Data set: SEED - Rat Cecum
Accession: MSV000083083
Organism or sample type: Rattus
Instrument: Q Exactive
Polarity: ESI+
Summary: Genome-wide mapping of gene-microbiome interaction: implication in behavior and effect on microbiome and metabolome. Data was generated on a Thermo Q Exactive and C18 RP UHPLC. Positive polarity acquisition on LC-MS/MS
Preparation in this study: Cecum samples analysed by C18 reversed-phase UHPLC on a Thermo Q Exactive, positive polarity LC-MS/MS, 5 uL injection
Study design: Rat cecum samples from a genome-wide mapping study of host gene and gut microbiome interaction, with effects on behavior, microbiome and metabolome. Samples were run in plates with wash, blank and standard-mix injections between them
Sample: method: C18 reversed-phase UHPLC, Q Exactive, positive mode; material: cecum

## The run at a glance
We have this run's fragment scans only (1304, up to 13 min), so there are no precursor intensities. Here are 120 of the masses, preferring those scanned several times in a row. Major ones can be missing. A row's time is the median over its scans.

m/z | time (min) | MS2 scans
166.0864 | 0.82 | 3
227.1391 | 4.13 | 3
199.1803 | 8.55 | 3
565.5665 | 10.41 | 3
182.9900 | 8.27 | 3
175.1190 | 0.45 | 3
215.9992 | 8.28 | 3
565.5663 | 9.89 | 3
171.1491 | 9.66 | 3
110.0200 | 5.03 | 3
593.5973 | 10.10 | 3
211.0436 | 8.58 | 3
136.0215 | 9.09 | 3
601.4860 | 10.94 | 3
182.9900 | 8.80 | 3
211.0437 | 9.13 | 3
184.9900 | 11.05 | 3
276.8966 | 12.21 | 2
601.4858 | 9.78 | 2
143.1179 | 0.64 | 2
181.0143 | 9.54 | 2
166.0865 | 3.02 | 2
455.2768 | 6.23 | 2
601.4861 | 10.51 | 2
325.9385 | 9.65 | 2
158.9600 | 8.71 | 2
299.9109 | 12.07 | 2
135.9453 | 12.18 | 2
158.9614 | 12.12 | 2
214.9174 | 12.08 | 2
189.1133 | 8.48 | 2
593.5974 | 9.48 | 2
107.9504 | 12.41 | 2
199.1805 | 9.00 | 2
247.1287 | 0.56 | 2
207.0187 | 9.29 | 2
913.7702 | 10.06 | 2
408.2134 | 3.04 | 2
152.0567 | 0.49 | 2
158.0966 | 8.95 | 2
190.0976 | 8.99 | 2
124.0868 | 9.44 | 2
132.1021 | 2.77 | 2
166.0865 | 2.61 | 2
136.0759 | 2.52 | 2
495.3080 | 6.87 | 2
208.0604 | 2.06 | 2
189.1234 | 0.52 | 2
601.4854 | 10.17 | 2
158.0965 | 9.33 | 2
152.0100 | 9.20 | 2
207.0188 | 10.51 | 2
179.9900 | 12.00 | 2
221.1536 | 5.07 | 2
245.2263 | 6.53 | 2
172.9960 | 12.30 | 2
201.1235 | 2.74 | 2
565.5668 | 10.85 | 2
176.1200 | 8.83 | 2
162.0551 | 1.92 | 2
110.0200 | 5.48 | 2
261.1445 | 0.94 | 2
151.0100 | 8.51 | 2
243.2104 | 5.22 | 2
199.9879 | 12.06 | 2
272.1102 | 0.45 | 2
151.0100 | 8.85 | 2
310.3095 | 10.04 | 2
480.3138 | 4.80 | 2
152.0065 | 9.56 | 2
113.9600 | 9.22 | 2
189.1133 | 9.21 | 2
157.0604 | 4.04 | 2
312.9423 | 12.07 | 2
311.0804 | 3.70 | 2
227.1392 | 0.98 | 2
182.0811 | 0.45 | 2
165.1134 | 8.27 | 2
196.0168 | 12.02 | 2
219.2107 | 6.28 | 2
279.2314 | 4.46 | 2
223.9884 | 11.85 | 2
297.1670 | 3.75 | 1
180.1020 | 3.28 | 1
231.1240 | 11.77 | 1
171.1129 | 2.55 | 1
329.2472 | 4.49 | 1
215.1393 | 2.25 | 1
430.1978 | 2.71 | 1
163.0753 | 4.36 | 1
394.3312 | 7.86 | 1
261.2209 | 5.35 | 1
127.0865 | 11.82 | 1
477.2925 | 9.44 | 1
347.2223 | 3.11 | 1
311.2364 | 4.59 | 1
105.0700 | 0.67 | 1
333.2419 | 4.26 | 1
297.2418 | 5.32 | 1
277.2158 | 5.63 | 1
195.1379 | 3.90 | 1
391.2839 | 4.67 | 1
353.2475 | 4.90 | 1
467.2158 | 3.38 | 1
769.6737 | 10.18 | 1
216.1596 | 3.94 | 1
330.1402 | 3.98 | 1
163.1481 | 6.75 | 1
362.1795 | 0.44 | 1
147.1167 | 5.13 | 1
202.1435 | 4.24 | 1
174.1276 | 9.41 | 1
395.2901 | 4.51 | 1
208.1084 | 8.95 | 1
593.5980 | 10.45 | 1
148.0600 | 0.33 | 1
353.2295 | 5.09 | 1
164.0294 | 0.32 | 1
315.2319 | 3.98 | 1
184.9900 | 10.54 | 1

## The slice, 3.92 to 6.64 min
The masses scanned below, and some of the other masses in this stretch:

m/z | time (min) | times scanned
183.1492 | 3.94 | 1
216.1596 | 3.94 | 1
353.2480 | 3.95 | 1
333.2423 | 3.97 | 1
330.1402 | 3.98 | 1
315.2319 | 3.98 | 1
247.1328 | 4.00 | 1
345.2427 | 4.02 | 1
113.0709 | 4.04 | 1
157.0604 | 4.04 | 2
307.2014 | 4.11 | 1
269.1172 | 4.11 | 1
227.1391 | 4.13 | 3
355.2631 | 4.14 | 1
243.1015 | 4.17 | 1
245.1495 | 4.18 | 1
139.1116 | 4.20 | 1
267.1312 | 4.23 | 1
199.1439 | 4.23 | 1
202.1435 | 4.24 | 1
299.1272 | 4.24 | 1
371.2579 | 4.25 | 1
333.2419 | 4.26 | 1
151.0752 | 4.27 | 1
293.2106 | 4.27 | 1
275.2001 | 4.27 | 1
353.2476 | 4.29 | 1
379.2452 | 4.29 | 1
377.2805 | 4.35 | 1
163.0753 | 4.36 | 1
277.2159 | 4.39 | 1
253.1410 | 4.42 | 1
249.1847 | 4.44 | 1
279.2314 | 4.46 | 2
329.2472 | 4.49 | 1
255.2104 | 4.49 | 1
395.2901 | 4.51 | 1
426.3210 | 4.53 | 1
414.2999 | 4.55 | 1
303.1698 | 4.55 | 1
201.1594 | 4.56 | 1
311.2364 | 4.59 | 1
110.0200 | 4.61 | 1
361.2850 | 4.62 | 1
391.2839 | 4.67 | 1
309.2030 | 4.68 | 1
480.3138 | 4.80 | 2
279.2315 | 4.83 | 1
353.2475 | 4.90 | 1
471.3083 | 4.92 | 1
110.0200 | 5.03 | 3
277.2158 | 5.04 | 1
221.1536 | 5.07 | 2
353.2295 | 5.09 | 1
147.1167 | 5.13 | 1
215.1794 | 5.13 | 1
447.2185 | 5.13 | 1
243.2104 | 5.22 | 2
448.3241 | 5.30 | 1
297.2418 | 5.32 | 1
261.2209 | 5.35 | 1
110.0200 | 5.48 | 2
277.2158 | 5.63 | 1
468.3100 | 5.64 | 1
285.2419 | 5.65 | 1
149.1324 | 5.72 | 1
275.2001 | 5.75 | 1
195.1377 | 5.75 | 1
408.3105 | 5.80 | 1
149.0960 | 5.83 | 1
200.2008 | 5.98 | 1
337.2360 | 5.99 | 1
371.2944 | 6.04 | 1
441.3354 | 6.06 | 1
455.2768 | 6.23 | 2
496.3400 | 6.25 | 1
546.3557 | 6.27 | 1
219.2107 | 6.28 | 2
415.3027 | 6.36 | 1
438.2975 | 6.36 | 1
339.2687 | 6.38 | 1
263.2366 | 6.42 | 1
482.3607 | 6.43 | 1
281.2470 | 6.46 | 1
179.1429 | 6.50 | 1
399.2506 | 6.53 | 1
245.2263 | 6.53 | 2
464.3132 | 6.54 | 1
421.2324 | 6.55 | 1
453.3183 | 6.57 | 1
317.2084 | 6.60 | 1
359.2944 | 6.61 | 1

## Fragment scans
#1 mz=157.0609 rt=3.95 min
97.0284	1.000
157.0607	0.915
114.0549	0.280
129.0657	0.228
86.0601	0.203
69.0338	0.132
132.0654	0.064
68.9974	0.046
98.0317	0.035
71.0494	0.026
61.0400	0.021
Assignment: Composition C6H9N2O3+; not identified further. May be an in-source fragment.
Peak formulas, by exact mass:
  68.9974 = C3HO2+ loss of C3H8N2O
  69.0338 = C4H5O+ loss of C2H4N2O2
  86.0601 = C4H8NO+ loss of C2HNO2
  97.0284 = C5H5O2+ loss of CH4N2O
  114.0549 = C5H8NO2+ loss of HNCO
  129.0657 = C5H9N2O2+ loss of CO
  157.0607 = C6H9N2O3+ (precursor)

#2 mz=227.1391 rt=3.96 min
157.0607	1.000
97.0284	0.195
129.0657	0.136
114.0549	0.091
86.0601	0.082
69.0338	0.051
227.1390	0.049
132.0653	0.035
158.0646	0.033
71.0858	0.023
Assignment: Ion C11H19N2O3+, likely [M+H]+ of C11H18N2O3; structure open.
Peak formulas, by exact mass:
  69.0338 = C4H5O+
  86.0601 = C4H8NO+
  97.0284 = C5H5O2+
  114.0549 = C5H8NO2+
  129.0657 = C5H9N2O2+ loss of C6H10O
  157.0607 = C6H9N2O3+ loss of C5H10
  227.1390 = C11H19N2O3+ (precursor)

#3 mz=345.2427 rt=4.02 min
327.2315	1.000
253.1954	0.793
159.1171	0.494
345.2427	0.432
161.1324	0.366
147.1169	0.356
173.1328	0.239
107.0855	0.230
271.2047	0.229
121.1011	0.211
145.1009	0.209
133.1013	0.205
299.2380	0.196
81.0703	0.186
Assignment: Composition C22H33O3+; not identified further.
Candidates, with the chance of each:
  17% Dinorhyocholic acid, CC(C(=O)O)C1CCC2C3C(O)C(O)C4CC(O)CCC4(C)C3CCC12C as [M+H-2H2O]+
  9% CC1C(=O)OC2CC3C4CCC5CC6OC6CC5(C)C4CCC3(C)C21 as [M+H]+
  7% CC1C(=O)OC2CC3C4CCC5CC(O)C(O)CC5(C)C4CCC3(C)C21 as [M+H-H2O]+
  4% CC(C(=O)O)C1CCC2C3CC(=O)C45CC4CCC5(C)C3CCC12C as [M+H]+
  4% CC1C(=O)OC2CC3C4CCC5CC(=O)CCC5(C)C4CCC3(C)C21 as [M+H]+
  59% not listed
Peak formulas, by exact mass:
  81.0703 = C6H9+
  107.0855 = C8H11+
  121.1011 = C9H13+
  133.1013 = C10H13+
  145.1009 = C11H13+
  147.1169 = C11H15+
  159.1171 = C12H15+
  161.1324 = C12H17+
  173.1328 = C13H17+
  253.1954 = C19H25+ loss of C3H8O3
  271.2047 = C19H27O+ loss of C3H6O2
  299.2380 = C21H31O+ loss of CH2O2
  327.2315 = C22H31O2+ loss of H2O
  345.2427 = C22H33O3+ (precursor)

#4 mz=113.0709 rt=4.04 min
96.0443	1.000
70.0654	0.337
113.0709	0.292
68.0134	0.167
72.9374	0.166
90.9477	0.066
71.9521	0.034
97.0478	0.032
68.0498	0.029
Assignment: Composition C5H9N2O+; not identified further.
Peak formulas, by exact mass:
  68.0134 = C3H2NO+ loss of C2H7N
  70.0654 = C4H8N+ loss of HNCO
  96.0443 = C5H6NO+ loss of NH3
  113.0709 = C5H9N2O+ (precursor)

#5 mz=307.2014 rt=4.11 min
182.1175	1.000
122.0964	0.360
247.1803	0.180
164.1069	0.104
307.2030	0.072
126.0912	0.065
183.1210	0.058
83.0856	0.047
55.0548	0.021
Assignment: Best ion formula, uncertain: C17H27N2O3+.
Peak formulas, by exact mass:
  83.0856 = C6H11+
  122.0964 = C8H12N+
  126.0912 = C7H12NO+
  164.1069 = C10H14NO+
  182.1175 = C10H16NO2+
  247.1803 = C15H23N2O+ loss of C2H4O2
  307.2030 = C17H27N2O3+ (precursor)

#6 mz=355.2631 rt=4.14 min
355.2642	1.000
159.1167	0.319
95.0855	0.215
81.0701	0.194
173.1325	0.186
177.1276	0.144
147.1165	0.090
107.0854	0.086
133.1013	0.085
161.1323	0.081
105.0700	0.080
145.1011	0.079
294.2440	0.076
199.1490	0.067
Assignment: Composition C24H35O2+; not identified further. Likely class: Steroids and steroid derivatives.
Peak formulas, by exact mass:
  81.0701 = C6H9+
  95.0855 = C7H11+
  105.0700 = C8H9+
  107.0854 = C8H11+
  133.1013 = C10H13+
  145.1011 = C11H13+
  147.1165 = C11H15+
  159.1167 = C12H15+
  161.1323 = C12H17+
  173.1325 = C13H17+
  177.1276 = C12H17O+
  199.1490 = C15H19+
  355.2642 = C24H35O2+ (precursor)

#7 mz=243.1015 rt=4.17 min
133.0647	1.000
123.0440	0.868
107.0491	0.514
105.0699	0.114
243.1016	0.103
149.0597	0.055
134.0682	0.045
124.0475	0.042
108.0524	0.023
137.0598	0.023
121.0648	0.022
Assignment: Level 2: Equol | C15H14O3 | [M+H]+ | Oc1ccc(C2COc3cc(O)ccc3C2)cc1.
Peak formulas, by exact mass:
  105.0699 = C8H9+
  107.0491 = C7H7O+ hydroxybenzyl
  121.0648 = C8H9O+
  123.0440 = C7H7O2+
  133.0647 = C9H9O+
  137.0598 = C8H9O2+
  149.0597 = C9H9O2+ from *C1COc2cc(O)ccc2C1
  243.1016 = C15H15O3+ (precursor)

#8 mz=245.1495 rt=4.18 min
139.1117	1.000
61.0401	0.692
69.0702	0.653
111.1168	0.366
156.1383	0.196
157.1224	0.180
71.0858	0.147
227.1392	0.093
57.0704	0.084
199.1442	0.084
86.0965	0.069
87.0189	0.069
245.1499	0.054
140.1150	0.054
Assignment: Tentatively 2-(carbamoylcarbamoyl)-2-ethyl-3-methylhexanoic acid, CCCC(C)C(CC)(C(=O)O)C(=O)NC(N)=O (C11H20N2O4, [M+H]+).
Candidates for C11H20N2O4 [M+H]+, with the chance of each:
  67% 2-(carbamoylcarbamoyl)-2-ethyl-3-methylhexanoic acid, CCCC(C)C(CC)(C(=O)O)C(=O)NC(N)=O
  33% not listed
Peak formulas, by exact mass:
  57.0704 = C4H9+
  69.0702 = C5H9+
  71.0858 = C5H11+
  86.0965 = C5H12N+
  87.0189 = C2H3N2O2+
  111.1168 = C8H15+
  139.1117 = C9H15O+
  156.1383 = C9H18NO+ loss of C2H3NO3
  157.1224 = C9H17O2+ loss of C2H4N2O2
  199.1442 = C10H19N2O2+ loss of CH2O2
  227.1392 = C11H19N2O3+ loss of H2O
  245.1499 = C11H21N2O4+ (precursor)

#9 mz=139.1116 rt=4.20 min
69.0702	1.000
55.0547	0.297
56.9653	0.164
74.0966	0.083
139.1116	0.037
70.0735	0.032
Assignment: Composition C9H15O+; not identified further.
Peak formulas, by exact mass:
  55.0547 = C4H7+ loss of C5H8O
  69.0702 = C5H9+ loss of C4H6O
  139.1116 = C9H15O+ (precursor)

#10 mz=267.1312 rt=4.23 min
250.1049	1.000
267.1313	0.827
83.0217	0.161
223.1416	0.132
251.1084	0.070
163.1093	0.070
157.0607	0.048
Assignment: Appears at about the same time as scan 8, and the two masses fit one molecule, C11H20N2O4, as [M+H]+ there and [M+Na]+ here. So this ion is probably C11H20N2NaO4+.
Candidates for C11H20N2O4 [M+Na]+, with the chance of each:
  25% 2-(carbamoylcarbamoyl)-2-ethyl-3-methylhexanoic acid, CCCC(C)C(CC)(C(=O)O)C(=O)NC(N)=O
  75% not listed
Peak formulas, by exact mass:
  157.0607 = C6H9N2O3+
  163.1093 = C9H16NaO+
  223.1416 = C10H20N2NaO2+ loss of CO2
  250.1049 = C11H17NNaO4+ loss of NH3
  267.1313 = C11H20N2NaO4+ (precursor)

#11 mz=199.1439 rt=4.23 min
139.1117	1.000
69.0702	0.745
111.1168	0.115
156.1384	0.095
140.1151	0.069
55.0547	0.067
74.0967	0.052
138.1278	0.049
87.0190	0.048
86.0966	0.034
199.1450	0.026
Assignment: Composition C10H19N2O2+; not identified further.
Peak formulas, by exact mass:
  55.0547 = C4H7+
  69.0702 = C5H9+
  74.0967 = C4H12N+
  87.0190 = C2H3N2O2+
  111.1168 = C8H15+ loss of C2H4N2O2
  138.1278 = C9H16N+ loss of CH3NO2
  139.1117 = C9H15O+ loss of CH4N2O
  156.1384 = C9H18NO+ loss of HNCO
  199.1450 = C10H19N2O2+ (precursor)

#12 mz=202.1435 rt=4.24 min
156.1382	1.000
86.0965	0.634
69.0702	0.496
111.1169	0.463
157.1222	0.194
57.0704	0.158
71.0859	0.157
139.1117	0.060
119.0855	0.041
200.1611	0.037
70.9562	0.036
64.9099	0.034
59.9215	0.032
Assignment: Ion C10H20NO3+, likely [M+H]+ of C10H19NO3; structure open.
Peak formulas, by exact mass:
  57.0704 = C4H9+
  69.0702 = C5H9+
  71.0859 = C5H11+
  86.0965 = C5H12N+
  111.1169 = C8H15+ loss of C2H5NO3
  119.0855 = C9H11+
  139.1117 = C9H15O+ loss of CH5NO2
  156.1382 = C9H18NO+ loss of CH2O2
  157.1222 = C9H17O2+ loss of CH3NO

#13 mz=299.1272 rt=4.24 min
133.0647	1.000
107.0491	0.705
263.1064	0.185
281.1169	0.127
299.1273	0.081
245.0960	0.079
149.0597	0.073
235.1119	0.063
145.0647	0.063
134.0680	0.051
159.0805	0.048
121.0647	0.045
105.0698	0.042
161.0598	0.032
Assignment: Neutral formula C18H18O4 ([M+H]+); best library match Enterolactone, SMILES O=C1OCC(Cc2cccc(O)c2)C1Cc1cccc(O)c1.
Peak formulas, by exact mass:
  105.0698 = C8H9+
  107.0491 = C7H7O+ from *Cc1cccc(O)c1
  121.0647 = C8H9O+
  133.0647 = C9H9O+
  145.0647 = C10H9O+
  149.0597 = C9H9O2+
  159.0805 = C11H11O+
  161.0598 = C10H9O2+
  235.1119 = C17H15O+ loss of CH2O2 + H2O
  245.0960 = C18H13O+ loss of 3 H2O
  263.1064 = C18H15O2+ loss of 2 H2O
  281.1169 = C18H17O3+ loss of H2O
  299.1273 = C18H19O4+ (precursor)

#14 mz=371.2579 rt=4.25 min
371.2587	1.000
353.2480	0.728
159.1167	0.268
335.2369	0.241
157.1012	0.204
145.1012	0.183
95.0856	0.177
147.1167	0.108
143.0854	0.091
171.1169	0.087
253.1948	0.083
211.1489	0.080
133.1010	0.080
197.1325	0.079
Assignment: Composition C24H35O3+; not identified further. Likely class: Steroids and steroid derivatives.
Peak formulas, by exact mass:
  95.0856 = C7H11+
  133.1010 = C10H13+
  143.0854 = C11H11+
  145.1012 = C11H13+
  147.1167 = C11H15+
  157.1012 = C12H13+
  159.1167 = C12H15+
  171.1169 = C13H15+
  197.1325 = C15H17+
  211.1489 = C16H19+
  253.1948 = C19H25+
  335.2369 = C24H31O+ loss of 2 H2O
  353.2480 = C24H33O2+ loss of H2O
  371.2587 = C24H35O3+ (precursor)

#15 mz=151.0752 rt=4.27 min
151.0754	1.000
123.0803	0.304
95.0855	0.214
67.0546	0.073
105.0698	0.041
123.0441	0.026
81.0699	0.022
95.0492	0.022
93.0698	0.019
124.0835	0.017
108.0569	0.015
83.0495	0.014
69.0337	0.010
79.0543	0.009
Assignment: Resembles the [M+H]+ spectrum of 4-Methylcatechol (Cc1ccc(O)c(O)c1, m/z 125.0597); the precursor differs by +C2H2. Formula C9H10O2, [M+H]+. Likely change: C2H2 more (two carbons and a double bond). Treat the relationship as a lead only.
Peak formulas, by exact mass:
  67.0546 = C5H7+ loss of C4H4O2
  69.0337 = C4H5O+ loss of C5H6O
  79.0543 = C6H7+ loss of C3H4O2
  81.0699 = C6H9+ loss of C3H2O2
  83.0495 = C5H7O+ loss of C4H4O
  93.0698 = C7H9+ loss of C2H2O2
  95.0492 = C6H7O+ loss of C3H4O
  95.0855 = C7H11+ loss of C2O2
  105.0698 = C8H9+ loss of CH2O2
  123.0803 = C8H11O+ loss of CO
  151.0754 = C9H11O2+ (precursor)

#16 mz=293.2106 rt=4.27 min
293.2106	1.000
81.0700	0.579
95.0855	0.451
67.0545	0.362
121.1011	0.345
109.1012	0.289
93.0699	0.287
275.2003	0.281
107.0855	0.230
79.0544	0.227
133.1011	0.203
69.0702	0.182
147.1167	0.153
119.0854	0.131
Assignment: Composition C18H29O3+; not identified further.
Peak formulas, by exact mass:
  67.0545 = C5H7+
  69.0702 = C5H9+
  79.0544 = C6H7+
  81.0700 = C6H9+
  93.0699 = C7H9+
  95.0855 = C7H11+
  107.0855 = C8H11+
  109.1012 = C8H13+
  119.0854 = C9H11+
  121.1011 = C9H13+
  133.1011 = C10H13+
  147.1167 = C11H15+
  275.2003 = C18H27O2+ loss of H2O
  293.2106 = C18H29O3+ (precursor)

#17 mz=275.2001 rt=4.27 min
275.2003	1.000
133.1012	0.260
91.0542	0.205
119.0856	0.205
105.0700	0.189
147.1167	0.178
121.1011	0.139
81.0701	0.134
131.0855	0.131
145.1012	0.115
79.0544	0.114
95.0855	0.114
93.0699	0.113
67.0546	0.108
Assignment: Composition C18H27O2+; not identified further.
Peak formulas, by exact mass:
  67.0546 = C5H7+
  79.0544 = C6H7+
  81.0701 = C6H9+
  91.0542 = C7H7+
  93.0699 = C7H9+
  95.0855 = C7H11+
  105.0700 = C8H9+
  119.0856 = C9H11+
  121.1011 = C9H13+
  131.0855 = C10H11+
  133.1012 = C10H13+
  145.1012 = C11H13+
  147.1167 = C11H15+
  275.2003 = C18H27O2+ (precursor)

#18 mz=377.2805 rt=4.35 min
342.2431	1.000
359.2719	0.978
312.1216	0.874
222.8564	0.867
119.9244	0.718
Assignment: Best ion formula, uncertain: C22H37N2O3+. This scan alone may not settle the call.

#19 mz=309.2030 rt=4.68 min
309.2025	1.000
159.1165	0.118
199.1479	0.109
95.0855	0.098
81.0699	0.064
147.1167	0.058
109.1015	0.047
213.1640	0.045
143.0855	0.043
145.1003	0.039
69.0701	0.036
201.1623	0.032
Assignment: Best ion formula, uncertain: C16H30NaO4+. This scan alone may not settle the call.
Peak formulas, by exact mass:
  69.0701 = C5H9+
  81.0699 = C6H9+
  95.0855 = C7H11+
  109.1015 = C8H13+
  143.0855 = C11H11+
  145.1003 = C11H13+
  147.1167 = C11H15+
  159.1165 = C12H15+
  199.1479 = C15H19+
  213.1640 = C16H21+
  309.2025 = C16H30NaO4+ (precursor)

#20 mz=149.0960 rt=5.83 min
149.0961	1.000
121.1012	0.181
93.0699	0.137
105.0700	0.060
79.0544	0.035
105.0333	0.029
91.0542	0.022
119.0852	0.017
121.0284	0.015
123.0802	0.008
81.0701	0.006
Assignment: Composition C10H13O+; not identified further.
Peak formulas, by exact mass:
  79.0544 = C6H7+ loss of C4H6O
  91.0542 = C7H7+ loss of C3H6O
  93.0699 = C7H9+ loss of C3H4O
  105.0333 = C7H5O+ loss of C3H8
  105.0700 = C8H9+ loss of C2H4O
  119.0852 = C9H11+ loss of CH2O
  121.1012 = C9H13+ loss of CO
  123.0802 = C8H11O+ loss of C2H2
  149.0961 = C10H13O+ (precursor)

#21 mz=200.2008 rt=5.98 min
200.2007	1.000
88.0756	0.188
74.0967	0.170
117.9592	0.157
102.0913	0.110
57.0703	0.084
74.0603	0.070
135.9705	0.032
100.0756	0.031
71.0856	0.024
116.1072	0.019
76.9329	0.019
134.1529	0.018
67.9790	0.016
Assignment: Ion C12H26NO+, likely [M+H]+ of C12H25NO; structure open. Likely class: Fatty Acyls.
Candidates for C12H25NO [M+H]+, with the chance of each:
  9% N,N-diethyloctanamide, CCCCCCCC(=O)N(CC)CC
  7% Dodecanamide, CCCCCCCCCCCC(N)=O
  84% not listed
Peak formulas, by exact mass:
  57.0703 = C4H9+
  71.0856 = C5H11+
  74.0603 = C3H8NO+
  74.0967 = C4H12N+
  88.0756 = C4H10NO+
  100.0756 = C5H10NO+
  102.0913 = C5H12NO+ loss of C7H14
  116.1072 = C6H14NO+ loss of C6H12
  200.2007 = C12H26NO+ (precursor)

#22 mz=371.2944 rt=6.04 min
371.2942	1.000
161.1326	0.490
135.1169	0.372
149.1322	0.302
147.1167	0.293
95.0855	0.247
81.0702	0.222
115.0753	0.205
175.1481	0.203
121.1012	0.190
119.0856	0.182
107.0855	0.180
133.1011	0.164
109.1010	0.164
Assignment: Composition C25H39O2+; not identified further.
Peak formulas, by exact mass:
  81.0702 = C6H9+
  95.0855 = C7H11+
  107.0855 = C8H11+
  109.1010 = C8H13+
  115.0753 = C6H11O2+
  119.0856 = C9H11+
  121.1012 = C9H13+
  133.1011 = C10H13+
  135.1169 = C10H15+
  147.1167 = C11H15+
  149.1322 = C11H17+
  161.1326 = C12H17+
  175.1481 = C13H19+
  371.2942 = C25H39O2+ (precursor)

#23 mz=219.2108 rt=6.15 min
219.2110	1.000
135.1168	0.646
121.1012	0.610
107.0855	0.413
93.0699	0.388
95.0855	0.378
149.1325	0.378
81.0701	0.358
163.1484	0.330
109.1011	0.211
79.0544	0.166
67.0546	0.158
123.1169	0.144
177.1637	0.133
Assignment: Composition C16H27+; not identified further.
Peak formulas, by exact mass:
  67.0546 = C5H7+
  79.0544 = C6H7+
  81.0701 = C6H9+
  93.0699 = C7H9+
  95.0855 = C7H11+
  107.0855 = C8H11+
  109.1011 = C8H13+
  121.1012 = C9H13+ loss of C7H14
  123.1169 = C9H15+ loss of C7H12
  135.1168 = C10H15+ loss of C6H12
  149.1325 = C11H17+ loss of C5H10
  163.1484 = C12H19+ loss of C4H8
  177.1637 = C13H21+ loss of C3H6
  219.2110 = C16H27+ (precursor)

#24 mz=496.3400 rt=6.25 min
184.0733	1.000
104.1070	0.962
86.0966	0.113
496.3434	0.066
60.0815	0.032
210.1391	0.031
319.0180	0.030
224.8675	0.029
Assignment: lysophosphatidylcholine; LPC 16:0; C24H50NO7P; [M+H]+. Branching and the place of the chain on the backbone are not determined.
Peak formulas, by exact mass:
  86.0966 = C5H12N+
  104.1070 = C5H14NO+
  184.0733 = C5H15NO4P+
  496.3434 = C24H51NO7P+ (precursor)

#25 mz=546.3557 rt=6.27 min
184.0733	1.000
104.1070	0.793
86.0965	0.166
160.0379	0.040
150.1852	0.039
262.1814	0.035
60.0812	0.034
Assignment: Level 3: LPC 20:3 | C28H52NO7P | [M+H]+.
Peak formulas, by exact mass:
  86.0965 = C5H12N+
  104.1070 = C5H14NO+
  184.0733 = C5H15NO4P+

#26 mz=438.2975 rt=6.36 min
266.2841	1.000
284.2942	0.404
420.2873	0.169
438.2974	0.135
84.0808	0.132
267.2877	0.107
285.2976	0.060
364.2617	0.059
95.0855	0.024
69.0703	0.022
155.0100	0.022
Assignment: LPE O-16:1, C21H44NO6P, [M+H]+ (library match).
Peak formulas, by exact mass:
  84.0808 = C5H10N+
  95.0855 = C7H11+
  155.0100 = C3H8O5P+
  266.2841 = C18H36N+
  284.2942 = C18H38NO+
  364.2617 = C18H39NO4P+ loss of C3H6O2
  420.2873 = C21H43NO5P+ loss of H2O
  438.2974 = C21H45NO6P+ (precursor)

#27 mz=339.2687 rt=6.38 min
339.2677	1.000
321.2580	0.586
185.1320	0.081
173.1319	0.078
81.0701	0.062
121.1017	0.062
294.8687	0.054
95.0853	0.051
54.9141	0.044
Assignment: Best ion formula, uncertain: C24H35O+. This scan alone may not settle the call.
Peak formulas, by exact mass:
  81.0701 = C6H9+
  95.0853 = C7H11+
  121.1017 = C9H13+
  173.1319 = C13H17+
  185.1320 = C14H17+
  321.2580 = C24H33+ loss of H2O
  339.2677 = C24H35O+ (precursor)

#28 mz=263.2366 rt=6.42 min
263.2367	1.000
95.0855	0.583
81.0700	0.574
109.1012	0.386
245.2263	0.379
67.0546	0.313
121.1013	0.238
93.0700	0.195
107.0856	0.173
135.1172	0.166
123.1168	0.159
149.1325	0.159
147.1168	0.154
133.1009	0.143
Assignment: Composition C18H31O+; not identified further.
Peak formulas, by exact mass:
  67.0546 = C5H7+
  81.0700 = C6H9+
  93.0700 = C7H9+
  95.0855 = C7H11+
  107.0856 = C8H11+
  109.1012 = C8H13+
  121.1013 = C9H13+
  123.1168 = C9H15+
  133.1009 = C10H13+
  135.1172 = C10H15+
  147.1168 = C11H15+
  149.1325 = C11H17+
  245.2263 = C18H29+ loss of H2O
  263.2367 = C18H31O+ (precursor)

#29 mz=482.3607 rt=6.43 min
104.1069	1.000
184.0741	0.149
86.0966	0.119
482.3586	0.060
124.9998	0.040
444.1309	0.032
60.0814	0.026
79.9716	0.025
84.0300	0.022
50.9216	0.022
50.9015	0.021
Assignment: Lipid LPC O-16:0 (C24H52NO6P, [M+H]+), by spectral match. Branching and the place of the chain on the backbone are not determined.
Peak formulas, by exact mass:
  60.0814 = C3H10N+
  86.0966 = C5H12N+
  104.1069 = C5H14NO+
  124.9998 = C2H6O4P+
  184.0741 = C5H15NO4P+
  482.3586 = C24H53NO6P+ (precursor)

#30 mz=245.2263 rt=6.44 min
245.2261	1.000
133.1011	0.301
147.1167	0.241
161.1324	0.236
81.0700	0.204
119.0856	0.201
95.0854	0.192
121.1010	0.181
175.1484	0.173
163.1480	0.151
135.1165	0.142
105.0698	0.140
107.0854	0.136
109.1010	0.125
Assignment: Composition C18H29+; not identified further.
Peak formulas, by exact mass:
  81.0700 = C6H9+
  95.0854 = C7H11+
  105.0698 = C8H9+
  107.0854 = C8H11+
  109.1010 = C8H13+
  119.0856 = C9H11+
  121.1010 = C9H13+
  133.1011 = C10H13+
  135.1165 = C10H15+
  147.1167 = C11H15+ loss of C7H14
  161.1324 = C12H17+ loss of C6H12
  163.1480 = C12H19+ loss of C6H10
  175.1484 = C13H19+ loss of C5H10
  245.2261 = C18H29+ (precursor)

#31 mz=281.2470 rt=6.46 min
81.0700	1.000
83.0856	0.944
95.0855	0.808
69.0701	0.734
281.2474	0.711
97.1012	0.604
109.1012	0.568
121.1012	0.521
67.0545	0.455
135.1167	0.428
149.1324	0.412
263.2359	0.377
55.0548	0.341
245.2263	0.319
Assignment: Composition C18H33O2+; not identified further.
Peak formulas, by exact mass:
  55.0548 = C4H7+
  67.0545 = C5H7+
  69.0701 = C5H9+
  81.0700 = C6H9+
  83.0856 = C6H11+
  95.0855 = C7H11+
  97.1012 = C7H13+
  109.1012 = C8H13+
  121.1012 = C9H13+
  135.1167 = C10H15+
  149.1324 = C11H17+
  245.2263 = C18H29+ loss of 2 H2O
  263.2359 = C18H31O+ loss of H2O
  281.2474 = C18H33O2+ (precursor)

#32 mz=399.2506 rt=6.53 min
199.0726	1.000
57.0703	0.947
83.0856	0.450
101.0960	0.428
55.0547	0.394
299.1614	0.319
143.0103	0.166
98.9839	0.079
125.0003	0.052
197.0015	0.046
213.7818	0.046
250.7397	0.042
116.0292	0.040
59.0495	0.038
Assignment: Best structure, with high confidence: Tri(butoxyethyl)phosphate, CCCCOCCOP(=O)(OCCOCCCC)OCCOCCCC (C18H39O7P, [M+H]+).
Candidates for C18H39O7P [M+H]+, with the chance of each:
  97% Tri(butoxyethyl)phosphate, CCCCOCCOP(=O)(OCCOCCCC)OCCOCCCC
  3% not listed
Peak formulas, by exact mass:
  55.0547 = C4H7+
  57.0703 = C4H9+ from *CCCC
  83.0856 = C6H11+
  98.9839 = H4O4P+
  101.0960 = C6H13O+ from *CCOCCCC
  125.0003 = C2H6O4P+
  143.0103 = C2H8O5P+
  199.0726 = C6H16O5P+
  299.1614 = C12H28O6P+ from *OP(=O)(OCCOCCCC)OCCOCCCC

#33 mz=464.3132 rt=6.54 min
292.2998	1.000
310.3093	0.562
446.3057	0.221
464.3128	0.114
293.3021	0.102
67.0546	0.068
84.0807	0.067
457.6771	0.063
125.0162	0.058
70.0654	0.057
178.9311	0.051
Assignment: [M+H]+ of LPE O-18:2, C23H46NO6P.
Peak formulas, by exact mass:
  67.0546 = C5H7+
  70.0654 = C4H8N+
  84.0807 = C5H10N+
  292.2998 = C20H38N+
  310.3093 = C20H40NO+
  464.3128 = C23H47NO6P+ (precursor)

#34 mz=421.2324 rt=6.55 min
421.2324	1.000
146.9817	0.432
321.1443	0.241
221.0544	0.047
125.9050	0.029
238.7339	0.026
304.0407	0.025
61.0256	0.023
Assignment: Appears at about the same time as scan 32, and together they fit one molecule, C18H39O7P, as [M+H]+ there and [M+Na]+ here. The ion is then C18H39NaO7P+.
Candidates for C18H39O7P [M+Na]+, with the chance of each:
  17% Tri(butoxyethyl)phosphate, CCCCOCCOP(=O)(OCCOCCCC)OCCOCCCC
  83% not listed
Peak formulas, by exact mass:
  146.9817 = C2H5NaO4P+
  221.0544 = C6H15NaO5P+
  321.1443 = C12H27NaO6P+
  421.2324 = C18H39NaO7P+ (precursor)

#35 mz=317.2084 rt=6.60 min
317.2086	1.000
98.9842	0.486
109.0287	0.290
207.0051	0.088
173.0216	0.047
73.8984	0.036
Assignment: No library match. Ranked ion formulas (unconfirmed): C18H30NaO3+, score 0.25. Small ions: 109.0287 C6H5O2+.

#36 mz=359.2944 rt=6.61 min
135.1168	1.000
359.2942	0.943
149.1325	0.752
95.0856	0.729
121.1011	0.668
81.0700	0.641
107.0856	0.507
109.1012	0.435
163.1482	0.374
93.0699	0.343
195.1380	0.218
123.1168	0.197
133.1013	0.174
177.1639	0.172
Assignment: [M+H-H2O]+, C24H40O3, CC(CCC(=O)O)C1CCC2C3CCC4CC(O)CCC4(C)C3CCC12C, Lithocholic acid [level 2].
Peak formulas, by exact mass:
  81.0700 = C6H9+
  93.0699 = C7H9+
  95.0856 = C7H11+
  107.0856 = C8H11+
  109.1012 = C8H13+
  121.1011 = C9H13+
  123.1168 = C9H15+
  133.1013 = C10H13+
  135.1168 = C10H15+
  149.1325 = C11H17+
  163.1482 = C12H19+
  177.1639 = C13H21+
  195.1380 = C12H19O2+
  359.2942 = C24H39O2+ (precursor)

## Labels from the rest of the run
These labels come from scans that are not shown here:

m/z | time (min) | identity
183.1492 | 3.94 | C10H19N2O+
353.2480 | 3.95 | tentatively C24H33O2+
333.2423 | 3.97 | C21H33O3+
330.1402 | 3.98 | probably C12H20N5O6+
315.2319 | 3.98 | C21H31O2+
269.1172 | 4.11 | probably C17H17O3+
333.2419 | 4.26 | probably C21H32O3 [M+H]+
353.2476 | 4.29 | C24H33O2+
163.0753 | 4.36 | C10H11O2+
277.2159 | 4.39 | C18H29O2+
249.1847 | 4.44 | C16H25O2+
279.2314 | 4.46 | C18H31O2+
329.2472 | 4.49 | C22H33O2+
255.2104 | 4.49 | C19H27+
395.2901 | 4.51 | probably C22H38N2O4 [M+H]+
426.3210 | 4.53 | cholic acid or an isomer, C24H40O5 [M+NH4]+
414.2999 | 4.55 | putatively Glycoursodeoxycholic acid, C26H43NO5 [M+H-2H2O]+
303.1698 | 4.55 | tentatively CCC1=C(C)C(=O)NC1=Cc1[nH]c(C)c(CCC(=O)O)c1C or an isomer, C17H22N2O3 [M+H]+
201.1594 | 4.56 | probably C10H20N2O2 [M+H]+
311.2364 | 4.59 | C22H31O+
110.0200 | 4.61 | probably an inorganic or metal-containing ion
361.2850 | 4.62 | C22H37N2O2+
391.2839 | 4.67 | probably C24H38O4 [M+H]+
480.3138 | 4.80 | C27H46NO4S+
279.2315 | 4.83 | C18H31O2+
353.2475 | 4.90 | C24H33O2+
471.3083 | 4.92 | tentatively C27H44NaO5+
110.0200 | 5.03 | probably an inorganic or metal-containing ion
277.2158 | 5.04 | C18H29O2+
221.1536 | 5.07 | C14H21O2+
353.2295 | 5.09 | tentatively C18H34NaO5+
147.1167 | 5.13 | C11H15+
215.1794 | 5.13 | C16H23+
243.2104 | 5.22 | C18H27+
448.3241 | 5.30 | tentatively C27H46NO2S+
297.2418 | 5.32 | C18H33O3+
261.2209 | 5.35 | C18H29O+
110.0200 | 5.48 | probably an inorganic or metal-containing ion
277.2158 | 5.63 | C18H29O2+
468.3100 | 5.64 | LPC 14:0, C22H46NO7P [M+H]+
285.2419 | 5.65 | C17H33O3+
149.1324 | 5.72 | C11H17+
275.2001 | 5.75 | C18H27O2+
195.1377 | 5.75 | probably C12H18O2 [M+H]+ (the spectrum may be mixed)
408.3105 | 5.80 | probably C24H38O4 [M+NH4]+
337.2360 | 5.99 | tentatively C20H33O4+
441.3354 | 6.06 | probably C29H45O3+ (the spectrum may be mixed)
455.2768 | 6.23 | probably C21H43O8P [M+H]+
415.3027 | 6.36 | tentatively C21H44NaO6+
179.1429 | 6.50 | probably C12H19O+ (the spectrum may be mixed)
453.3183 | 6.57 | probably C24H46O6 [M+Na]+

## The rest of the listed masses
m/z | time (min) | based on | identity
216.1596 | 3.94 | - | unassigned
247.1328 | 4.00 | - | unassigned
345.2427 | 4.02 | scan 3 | C22H33O3+
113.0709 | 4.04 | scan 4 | C5H9N2O+
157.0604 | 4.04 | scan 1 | C6H9N2O3+
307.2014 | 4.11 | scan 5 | tentatively C17H27N2O3+
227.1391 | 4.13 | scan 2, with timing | probably [M+H-H2O]+ of the molecule that gives 245.1495 (C11H20N2O4)
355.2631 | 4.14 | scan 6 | C24H35O2+
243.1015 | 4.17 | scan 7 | putatively Equol, C15H14O3 [M+H]+
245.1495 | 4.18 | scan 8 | tentatively 2-(carbamoylcarbamoyl)-2-ethyl-3-methylhexanoic acid, C11H20N2O4 [M+H]+
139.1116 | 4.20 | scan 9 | C9H15O+
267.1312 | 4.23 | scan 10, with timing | probably [M+Na]+ of the molecule that gives 245.1495 (C11H20N2O4)
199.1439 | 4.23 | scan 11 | C10H19N2O2+
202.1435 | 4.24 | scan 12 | probably C10H19NO3 [M+H]+
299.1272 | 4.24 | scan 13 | putatively Enterolactone, C18H18O4 [M+H]+
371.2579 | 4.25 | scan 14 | C24H35O3+
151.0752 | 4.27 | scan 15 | probably C9H10O2 [M+H]+
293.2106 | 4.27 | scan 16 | C18H29O3+
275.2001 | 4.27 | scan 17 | C18H27O2+
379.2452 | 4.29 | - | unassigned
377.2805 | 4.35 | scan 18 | tentatively C22H37N2O3+
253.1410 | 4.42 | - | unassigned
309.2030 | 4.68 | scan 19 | tentatively C16H30NaO4+
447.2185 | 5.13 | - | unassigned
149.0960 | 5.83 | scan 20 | C10H13O+
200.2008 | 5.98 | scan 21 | probably C12H25NO [M+H]+
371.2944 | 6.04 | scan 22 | C25H39O2+
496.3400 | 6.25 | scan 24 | LPC 16:0, C24H50NO7P [M+H]+
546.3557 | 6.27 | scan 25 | LPC 20:3, C28H52NO7P [M+H]+
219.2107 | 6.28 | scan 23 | C16H27+
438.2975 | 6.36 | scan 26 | putatively LPE O-16:1, C21H44NO6P [M+H]+
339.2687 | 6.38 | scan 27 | tentatively C24H35O+
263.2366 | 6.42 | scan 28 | C18H31O+
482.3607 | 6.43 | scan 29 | putatively LPC O-16:0, C24H52NO6P [M+H]+
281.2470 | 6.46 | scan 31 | C18H33O2+
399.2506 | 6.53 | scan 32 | Tri(butoxyethyl)phosphate, C18H39O7P [M+H]+, usually a lab contaminant
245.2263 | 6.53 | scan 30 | C18H29+
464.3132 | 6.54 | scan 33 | LPE O-18:2, C23H46NO6P [M+H]+
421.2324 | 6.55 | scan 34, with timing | probably [M+Na]+ of the molecule that gives 399.2506 (Tri(butoxyethyl)phosphate), usually a lab contaminant
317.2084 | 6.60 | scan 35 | unassigned
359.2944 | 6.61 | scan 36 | putatively Lithocholic acid, C24H40O3 [M+H-H2O]+

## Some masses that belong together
- At 4.18 min, 3 masses probably come from one molecule, tentatively 2-(carbamoylcarbamoyl)-2-ethyl-3-methylhexanoic acid (C11H20N2O4): 245.1495 [M+H]+, 267.1312 [M+Na]+ and 227.1391 [M+H-H2O]+.
- At 6.53 min, 2 masses probably come from one molecule, Tri(butoxyethyl)phosphate (C18H39O7P), usually a lab contaminant: 399.2506 [M+H]+ and 421.2324 [M+Na]+.